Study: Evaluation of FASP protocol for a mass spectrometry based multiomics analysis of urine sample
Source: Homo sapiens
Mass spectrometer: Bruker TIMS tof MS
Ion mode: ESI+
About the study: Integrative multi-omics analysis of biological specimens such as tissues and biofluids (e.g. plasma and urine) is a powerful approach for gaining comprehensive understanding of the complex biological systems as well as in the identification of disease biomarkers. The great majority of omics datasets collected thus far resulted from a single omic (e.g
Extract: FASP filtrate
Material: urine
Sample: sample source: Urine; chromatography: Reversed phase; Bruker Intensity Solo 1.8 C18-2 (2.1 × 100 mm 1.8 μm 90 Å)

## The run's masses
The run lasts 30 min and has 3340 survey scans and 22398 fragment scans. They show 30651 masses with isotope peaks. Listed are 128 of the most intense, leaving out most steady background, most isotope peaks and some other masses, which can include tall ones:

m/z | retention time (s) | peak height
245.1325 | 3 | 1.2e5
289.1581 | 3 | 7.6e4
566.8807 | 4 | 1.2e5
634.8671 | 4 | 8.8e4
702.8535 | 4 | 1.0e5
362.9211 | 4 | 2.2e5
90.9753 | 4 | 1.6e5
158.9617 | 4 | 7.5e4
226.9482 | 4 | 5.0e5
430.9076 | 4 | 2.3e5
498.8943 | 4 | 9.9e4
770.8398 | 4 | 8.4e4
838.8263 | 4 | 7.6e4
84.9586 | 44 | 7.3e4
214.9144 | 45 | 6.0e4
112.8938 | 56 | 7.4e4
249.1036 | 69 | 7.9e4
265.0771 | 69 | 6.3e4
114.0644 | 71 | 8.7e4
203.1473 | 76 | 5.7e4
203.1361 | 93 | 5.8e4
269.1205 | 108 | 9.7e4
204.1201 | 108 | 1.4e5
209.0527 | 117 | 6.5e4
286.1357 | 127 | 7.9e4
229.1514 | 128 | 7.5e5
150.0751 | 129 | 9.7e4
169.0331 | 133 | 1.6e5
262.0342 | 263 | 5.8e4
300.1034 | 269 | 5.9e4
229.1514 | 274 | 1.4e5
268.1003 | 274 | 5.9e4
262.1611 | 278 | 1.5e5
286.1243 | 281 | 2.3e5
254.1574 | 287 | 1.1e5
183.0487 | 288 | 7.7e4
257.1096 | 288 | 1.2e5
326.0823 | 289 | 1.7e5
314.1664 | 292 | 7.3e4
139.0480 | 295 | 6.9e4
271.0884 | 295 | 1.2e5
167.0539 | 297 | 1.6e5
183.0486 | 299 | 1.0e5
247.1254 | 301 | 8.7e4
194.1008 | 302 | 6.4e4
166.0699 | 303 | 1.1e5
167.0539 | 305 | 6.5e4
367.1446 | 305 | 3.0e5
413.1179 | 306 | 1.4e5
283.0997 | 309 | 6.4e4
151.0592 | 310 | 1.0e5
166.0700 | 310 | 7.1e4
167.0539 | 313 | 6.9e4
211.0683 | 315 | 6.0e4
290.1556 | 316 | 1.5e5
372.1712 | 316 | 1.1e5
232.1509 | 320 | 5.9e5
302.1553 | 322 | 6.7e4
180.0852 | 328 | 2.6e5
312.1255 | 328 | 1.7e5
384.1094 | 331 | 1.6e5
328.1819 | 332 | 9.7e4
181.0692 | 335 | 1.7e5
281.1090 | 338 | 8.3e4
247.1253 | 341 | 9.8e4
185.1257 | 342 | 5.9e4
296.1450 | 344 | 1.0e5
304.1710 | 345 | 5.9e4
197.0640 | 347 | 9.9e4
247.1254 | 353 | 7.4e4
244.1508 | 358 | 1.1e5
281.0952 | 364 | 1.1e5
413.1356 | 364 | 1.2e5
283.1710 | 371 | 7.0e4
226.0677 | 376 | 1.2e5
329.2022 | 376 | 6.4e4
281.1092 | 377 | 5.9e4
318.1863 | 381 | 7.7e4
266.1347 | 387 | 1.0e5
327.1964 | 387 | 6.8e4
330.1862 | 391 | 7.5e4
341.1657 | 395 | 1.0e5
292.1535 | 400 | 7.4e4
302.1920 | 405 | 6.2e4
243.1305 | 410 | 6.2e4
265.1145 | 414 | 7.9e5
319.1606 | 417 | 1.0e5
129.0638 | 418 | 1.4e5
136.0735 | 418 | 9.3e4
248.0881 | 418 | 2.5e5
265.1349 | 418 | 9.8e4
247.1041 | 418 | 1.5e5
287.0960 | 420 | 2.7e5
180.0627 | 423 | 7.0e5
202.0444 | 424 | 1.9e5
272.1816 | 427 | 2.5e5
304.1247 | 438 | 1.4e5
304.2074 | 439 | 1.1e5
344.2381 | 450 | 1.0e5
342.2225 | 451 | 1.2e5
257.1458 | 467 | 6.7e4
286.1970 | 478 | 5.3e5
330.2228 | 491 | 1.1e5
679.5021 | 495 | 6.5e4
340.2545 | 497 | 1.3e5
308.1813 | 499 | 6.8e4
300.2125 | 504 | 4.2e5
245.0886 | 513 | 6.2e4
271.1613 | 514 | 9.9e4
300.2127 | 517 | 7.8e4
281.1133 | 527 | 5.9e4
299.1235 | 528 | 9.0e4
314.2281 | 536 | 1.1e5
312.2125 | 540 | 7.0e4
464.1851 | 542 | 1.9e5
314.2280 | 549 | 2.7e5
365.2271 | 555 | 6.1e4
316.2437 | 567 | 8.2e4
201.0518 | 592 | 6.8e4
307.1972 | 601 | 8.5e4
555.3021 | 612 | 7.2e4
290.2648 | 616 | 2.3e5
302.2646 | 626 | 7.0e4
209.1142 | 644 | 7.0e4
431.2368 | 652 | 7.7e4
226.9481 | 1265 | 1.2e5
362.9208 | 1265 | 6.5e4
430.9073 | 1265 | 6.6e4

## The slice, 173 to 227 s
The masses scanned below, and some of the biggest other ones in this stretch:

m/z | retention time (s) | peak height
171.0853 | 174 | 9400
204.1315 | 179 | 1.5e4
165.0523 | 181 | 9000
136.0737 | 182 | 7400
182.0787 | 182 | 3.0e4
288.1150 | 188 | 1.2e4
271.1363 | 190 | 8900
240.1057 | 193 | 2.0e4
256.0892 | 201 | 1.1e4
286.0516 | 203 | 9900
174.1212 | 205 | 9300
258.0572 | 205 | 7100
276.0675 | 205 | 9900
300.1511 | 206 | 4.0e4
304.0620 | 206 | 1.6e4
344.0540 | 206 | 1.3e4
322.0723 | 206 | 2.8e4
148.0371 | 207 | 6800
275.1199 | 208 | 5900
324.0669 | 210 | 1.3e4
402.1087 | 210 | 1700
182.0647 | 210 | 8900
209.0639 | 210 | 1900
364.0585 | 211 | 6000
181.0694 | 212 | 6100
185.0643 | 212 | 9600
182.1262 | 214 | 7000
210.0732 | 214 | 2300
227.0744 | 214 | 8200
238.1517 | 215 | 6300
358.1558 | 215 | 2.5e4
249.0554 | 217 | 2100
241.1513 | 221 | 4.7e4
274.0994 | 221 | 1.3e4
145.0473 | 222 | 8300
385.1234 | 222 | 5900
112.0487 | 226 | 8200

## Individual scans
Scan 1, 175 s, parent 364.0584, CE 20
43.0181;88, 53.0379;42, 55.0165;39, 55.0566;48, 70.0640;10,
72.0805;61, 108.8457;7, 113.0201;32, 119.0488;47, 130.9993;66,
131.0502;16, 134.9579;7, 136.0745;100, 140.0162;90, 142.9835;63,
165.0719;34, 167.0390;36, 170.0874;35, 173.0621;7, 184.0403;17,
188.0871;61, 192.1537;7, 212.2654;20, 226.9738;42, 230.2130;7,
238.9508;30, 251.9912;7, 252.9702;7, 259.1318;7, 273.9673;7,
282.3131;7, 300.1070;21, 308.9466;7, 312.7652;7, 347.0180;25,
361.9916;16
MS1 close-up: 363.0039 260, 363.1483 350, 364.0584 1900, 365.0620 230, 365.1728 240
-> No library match. No formula scored well. Fragments with one fitting formula: 72.0805 C4H10N+, 70.0640 C4H8N+, 55.0165 C3H3O+, 43.0181 C2H3O+.

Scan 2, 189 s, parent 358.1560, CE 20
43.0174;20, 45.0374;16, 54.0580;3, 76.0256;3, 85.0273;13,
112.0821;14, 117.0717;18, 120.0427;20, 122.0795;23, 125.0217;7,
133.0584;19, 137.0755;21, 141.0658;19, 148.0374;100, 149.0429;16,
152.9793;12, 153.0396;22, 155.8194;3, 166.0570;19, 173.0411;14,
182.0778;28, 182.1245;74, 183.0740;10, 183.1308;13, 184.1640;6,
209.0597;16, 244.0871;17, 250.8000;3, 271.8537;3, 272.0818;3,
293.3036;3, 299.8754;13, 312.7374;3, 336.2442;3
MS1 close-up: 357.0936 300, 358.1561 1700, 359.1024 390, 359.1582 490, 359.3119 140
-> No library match. No formula scored well. Precursor loses C6H8O6 to 182.1245. Fragments with one fitting formula: 122.0795 C4H12NO3+, 43.0174 C2H3O+.

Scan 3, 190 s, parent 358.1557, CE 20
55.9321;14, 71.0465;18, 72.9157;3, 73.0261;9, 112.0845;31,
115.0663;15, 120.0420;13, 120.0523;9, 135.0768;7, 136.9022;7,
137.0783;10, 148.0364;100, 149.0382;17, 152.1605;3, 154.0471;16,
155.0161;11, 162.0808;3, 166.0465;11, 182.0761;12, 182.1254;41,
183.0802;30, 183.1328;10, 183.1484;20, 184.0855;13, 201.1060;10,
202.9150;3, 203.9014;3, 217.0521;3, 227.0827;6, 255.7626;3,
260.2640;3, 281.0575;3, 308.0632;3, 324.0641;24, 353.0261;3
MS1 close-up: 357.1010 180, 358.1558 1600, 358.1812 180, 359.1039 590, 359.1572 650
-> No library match. No formula scored well. Precursor loses C6H8O6 to 182.1254. Fragments with one fitting formula: 73.0261 C3H5O2+.

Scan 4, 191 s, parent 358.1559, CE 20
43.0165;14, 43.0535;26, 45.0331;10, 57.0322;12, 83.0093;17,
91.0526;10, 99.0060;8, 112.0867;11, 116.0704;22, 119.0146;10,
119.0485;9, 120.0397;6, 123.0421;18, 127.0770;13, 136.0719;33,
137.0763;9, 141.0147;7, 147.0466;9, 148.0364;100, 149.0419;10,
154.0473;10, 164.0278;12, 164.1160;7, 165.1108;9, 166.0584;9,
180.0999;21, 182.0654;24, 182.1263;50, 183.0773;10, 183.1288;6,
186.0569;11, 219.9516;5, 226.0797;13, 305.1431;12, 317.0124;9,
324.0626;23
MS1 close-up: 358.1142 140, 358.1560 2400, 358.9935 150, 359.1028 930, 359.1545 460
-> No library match. No formula scored well. Precursor loses C6H8O6 to 182.1263. Fragments with one fitting formula: 116.0704 C5H10NO2+, 57.0322 C3H5O+, 45.0331 C2H5O+, 43.0535 C3H7+, 43.0165 C2H3O+.

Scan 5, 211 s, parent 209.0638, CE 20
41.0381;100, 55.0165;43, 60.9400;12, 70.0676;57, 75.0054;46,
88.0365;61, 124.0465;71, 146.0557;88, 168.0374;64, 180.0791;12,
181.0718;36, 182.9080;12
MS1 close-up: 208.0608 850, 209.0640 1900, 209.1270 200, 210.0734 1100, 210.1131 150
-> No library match. No formula scored well. Fragments with one fitting formula: 75.0054 C2H3O3+, 55.0165 C3H3O+, 41.0381 C3H5+.

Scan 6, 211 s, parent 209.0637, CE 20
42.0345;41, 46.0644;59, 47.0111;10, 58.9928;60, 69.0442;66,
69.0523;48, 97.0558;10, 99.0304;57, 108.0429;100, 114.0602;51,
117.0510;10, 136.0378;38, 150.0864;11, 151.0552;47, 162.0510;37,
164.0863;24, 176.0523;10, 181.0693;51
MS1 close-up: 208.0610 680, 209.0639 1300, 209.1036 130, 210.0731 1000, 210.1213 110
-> Level 4: C6H8F3N4O+.
Peak assignments:
  m/z 42.0345 C2H4N+
  m/z 46.0644 C2H8N+
  m/z 58.9928 C2FO+
  m/z 69.0442 C3H5N2+
  m/z 97.0558 C2H7F2N2+
  m/z 136.0378 C5H5F3N+
  m/z 181.0693 C5H8F3N4+

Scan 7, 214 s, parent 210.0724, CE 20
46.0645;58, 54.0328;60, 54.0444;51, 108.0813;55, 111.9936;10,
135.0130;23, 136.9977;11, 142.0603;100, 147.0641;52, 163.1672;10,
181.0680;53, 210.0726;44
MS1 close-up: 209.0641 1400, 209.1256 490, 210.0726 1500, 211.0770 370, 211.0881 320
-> Tentative composition C10H12NO4+. This scan alone may not settle the call. Estimated probability 0.76.
Peak assignments:
  m/z 46.0645 C2H8N+
  m/z 54.0328 C3H4N+
  m/z 108.0813 C7H10N+
  m/z 210.0726 C10H12NO4+ (precursor)

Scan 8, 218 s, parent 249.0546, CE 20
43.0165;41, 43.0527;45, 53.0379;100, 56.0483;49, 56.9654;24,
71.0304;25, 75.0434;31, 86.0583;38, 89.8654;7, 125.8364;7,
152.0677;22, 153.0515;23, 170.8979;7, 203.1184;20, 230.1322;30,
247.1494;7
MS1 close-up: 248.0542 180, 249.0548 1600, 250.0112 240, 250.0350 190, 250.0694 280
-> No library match. No formula scored well. Fragments with one fitting formula: 86.0583 C4H8NO+, 75.0434 C3H7O2+, 56.0483 C3H6N+, 43.0527 C3H7+, 43.0165 C2H3O+.

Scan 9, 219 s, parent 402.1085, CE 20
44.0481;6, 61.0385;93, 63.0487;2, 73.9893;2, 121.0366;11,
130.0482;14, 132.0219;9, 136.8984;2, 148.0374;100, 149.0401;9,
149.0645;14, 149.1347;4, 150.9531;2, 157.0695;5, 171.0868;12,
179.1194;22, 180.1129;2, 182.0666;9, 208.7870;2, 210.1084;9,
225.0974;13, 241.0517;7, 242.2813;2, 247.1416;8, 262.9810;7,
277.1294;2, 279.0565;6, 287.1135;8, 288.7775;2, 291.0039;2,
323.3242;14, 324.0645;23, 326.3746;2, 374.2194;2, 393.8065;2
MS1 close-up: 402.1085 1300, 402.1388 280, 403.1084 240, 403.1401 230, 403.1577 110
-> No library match. No formula scored well. Precursor loses C6H6 to 324.0645. Fragments with one fitting formula: 44.0481 C2H6N+.

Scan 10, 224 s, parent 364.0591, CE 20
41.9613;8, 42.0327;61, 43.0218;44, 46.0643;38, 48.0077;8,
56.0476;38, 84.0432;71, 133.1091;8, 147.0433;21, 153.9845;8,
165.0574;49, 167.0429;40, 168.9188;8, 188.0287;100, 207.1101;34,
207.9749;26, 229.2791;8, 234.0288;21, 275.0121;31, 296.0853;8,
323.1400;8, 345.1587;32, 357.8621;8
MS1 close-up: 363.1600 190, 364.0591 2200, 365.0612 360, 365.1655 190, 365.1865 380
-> Tentative composition C14H15NNaO9+. This ion alone may not settle the call. Estimated probability 0.55.
Peak assignments:
  m/z 42.0327 C2H4N+
  m/z 46.0643 C2H8N+
  m/z 56.0476 C3H6N+
  m/z 147.0433 C9H7O2+
  m/z 275.0121 C11H8NaO7+

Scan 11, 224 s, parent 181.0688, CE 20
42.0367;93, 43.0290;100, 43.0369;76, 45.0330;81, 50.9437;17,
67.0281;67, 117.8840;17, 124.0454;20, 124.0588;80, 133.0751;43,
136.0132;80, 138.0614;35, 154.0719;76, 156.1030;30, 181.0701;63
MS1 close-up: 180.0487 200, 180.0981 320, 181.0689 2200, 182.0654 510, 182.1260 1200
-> Tentative composition C7H9N4O2+. This scan alone may not settle the call.

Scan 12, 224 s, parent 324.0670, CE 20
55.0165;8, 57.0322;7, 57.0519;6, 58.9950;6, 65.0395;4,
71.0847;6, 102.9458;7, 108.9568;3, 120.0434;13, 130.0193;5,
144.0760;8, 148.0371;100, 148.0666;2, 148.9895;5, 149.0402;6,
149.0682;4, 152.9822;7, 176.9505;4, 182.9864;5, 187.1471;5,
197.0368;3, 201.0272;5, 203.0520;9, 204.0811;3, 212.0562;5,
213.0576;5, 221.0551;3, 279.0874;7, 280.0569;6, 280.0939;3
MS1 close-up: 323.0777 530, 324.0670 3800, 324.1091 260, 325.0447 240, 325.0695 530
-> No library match. No formula scored well. Precursor loses C6H8O6 to 148.0371. Fragments with one fitting formula: 71.0847 C5H11+, 57.0322 C3H5O+, 55.0165 C3H3O+.

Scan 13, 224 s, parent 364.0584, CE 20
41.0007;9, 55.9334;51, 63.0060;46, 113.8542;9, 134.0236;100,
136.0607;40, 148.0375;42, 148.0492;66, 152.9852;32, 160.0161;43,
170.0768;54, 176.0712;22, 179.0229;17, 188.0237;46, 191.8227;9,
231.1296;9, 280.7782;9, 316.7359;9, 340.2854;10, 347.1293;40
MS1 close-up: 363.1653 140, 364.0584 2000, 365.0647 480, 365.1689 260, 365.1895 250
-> Tentative composition C14H15NNaO9+. This ion alone may not settle the call. Estimated probability 0.56.
Peak assignments:
  m/z 63.0060 CH3O3+
  m/z 134.0236 C7H4NO2+
  m/z 136.0607 C4H10NO4+
  m/z 176.0712 C10H10NO2+

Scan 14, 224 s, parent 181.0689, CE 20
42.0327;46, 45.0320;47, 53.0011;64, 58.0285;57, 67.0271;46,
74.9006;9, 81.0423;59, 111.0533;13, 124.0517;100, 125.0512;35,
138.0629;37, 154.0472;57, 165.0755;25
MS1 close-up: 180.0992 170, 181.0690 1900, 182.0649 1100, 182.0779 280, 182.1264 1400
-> C7H9N4O2+; most likely C7H8N4O2 as [M+H]+. No structure assigned. This scan alone may not settle the call. Estimated probability 0.81.
Peak assignments:
  m/z 42.0327 C2H4N+
  m/z 53.0011 C3HO+
  m/z 58.0285 C2H4NO+
  m/z 67.0271 C3H3N2+
  m/z 111.0533 C5H7N2O+
Chance of each structure for C7H8N4O2 [M+H]+:
  Theophylline, Cn1c(=O)c2[nH]cnc2n(C)c1=O (0.11)
  Paraxanthine, Cn1c(O)nc2ncn(C)c2c1=O (0.05)
  Theobromine, Cn1cnc2c1c(=O)[nH]c(=O)n2C (0.04)
  other (0.80)

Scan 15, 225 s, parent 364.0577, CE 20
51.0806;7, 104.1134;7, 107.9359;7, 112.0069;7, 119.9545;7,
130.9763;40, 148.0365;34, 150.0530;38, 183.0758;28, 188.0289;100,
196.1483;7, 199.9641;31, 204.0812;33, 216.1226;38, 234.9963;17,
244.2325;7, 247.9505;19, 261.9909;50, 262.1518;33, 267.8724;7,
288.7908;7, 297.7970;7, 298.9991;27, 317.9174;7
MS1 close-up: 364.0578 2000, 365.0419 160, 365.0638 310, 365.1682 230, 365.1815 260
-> Tentative composition C14H15NNaO9+. This ion alone may not settle the call. Estimated probability 0.55.
Peak assignments:
  m/z 148.0365 C6H7NNaO2+
  m/z 183.0758 C11H12NaO+

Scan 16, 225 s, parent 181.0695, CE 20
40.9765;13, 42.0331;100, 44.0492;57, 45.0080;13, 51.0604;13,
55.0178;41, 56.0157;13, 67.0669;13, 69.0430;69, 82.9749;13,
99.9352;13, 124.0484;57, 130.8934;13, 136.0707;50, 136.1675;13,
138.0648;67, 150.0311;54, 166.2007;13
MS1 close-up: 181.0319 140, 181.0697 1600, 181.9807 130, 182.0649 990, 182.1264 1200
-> C7H9N4O2+; most likely C7H8N4O2 as [M+H]+. No structure assigned. Estimated probability 0.87.
Peak assignments:
  m/z 42.0331 C2H4N+
  m/z 44.0492 C2H6N+
  m/z 55.0178 C3H3O+
  m/z 69.0430 C3H5N2+
  m/z 124.0484 C5H6N3O+
  m/z 138.0648 C6H8N3O+
Chance of each structure for C7H8N4O2 [M+H]+:
  Theophylline, Cn1c(=O)c2[nH]cnc2n(C)c1=O (0.14)
  Paraxanthine, Cn1c(O)nc2ncn(C)c2c1=O (0.06)
  Theobromine, Cn1cnc2c1c(=O)[nH]c(=O)n2C (0.05)
  other (0.75)

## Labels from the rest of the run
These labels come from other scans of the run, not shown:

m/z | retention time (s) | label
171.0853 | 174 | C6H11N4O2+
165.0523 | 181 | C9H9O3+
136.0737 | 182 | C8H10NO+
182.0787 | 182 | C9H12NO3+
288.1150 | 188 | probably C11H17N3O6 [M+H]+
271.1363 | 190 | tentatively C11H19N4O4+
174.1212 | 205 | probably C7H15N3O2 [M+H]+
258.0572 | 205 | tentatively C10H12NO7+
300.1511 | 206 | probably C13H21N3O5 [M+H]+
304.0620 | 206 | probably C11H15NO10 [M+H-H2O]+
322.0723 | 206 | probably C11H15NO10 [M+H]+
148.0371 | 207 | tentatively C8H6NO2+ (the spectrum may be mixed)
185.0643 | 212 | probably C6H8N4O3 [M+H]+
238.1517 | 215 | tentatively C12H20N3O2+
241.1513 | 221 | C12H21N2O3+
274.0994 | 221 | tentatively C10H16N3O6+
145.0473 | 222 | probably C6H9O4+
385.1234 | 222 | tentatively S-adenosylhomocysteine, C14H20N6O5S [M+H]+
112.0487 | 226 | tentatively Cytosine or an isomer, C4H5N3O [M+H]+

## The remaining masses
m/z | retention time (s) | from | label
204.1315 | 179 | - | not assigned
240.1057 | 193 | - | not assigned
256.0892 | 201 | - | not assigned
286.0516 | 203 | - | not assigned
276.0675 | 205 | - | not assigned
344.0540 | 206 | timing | probably [M+Na]+ of the molecule that gives 322.0723 (C11H15NO10)
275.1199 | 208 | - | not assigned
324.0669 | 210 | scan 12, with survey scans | probably an isotope peak of 322.0723
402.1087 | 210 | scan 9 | not assigned
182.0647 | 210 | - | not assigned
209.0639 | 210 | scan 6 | C6H8F3N4O+
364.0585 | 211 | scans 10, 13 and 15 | tentatively C14H15NNaO9+
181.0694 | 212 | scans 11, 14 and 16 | probably C7H8N4O2 [M+H]+
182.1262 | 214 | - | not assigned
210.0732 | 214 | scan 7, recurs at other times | tentatively C10H12NO4+ (perhaps background, or a peak's tail)
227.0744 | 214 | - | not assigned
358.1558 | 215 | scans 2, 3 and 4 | not assigned
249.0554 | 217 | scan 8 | not assigned

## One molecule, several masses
- At 206 s, 2 masses probably come from one molecule, C11H15NO10: 322.0723 [M+H]+ and 344.0540 [M+Na]+.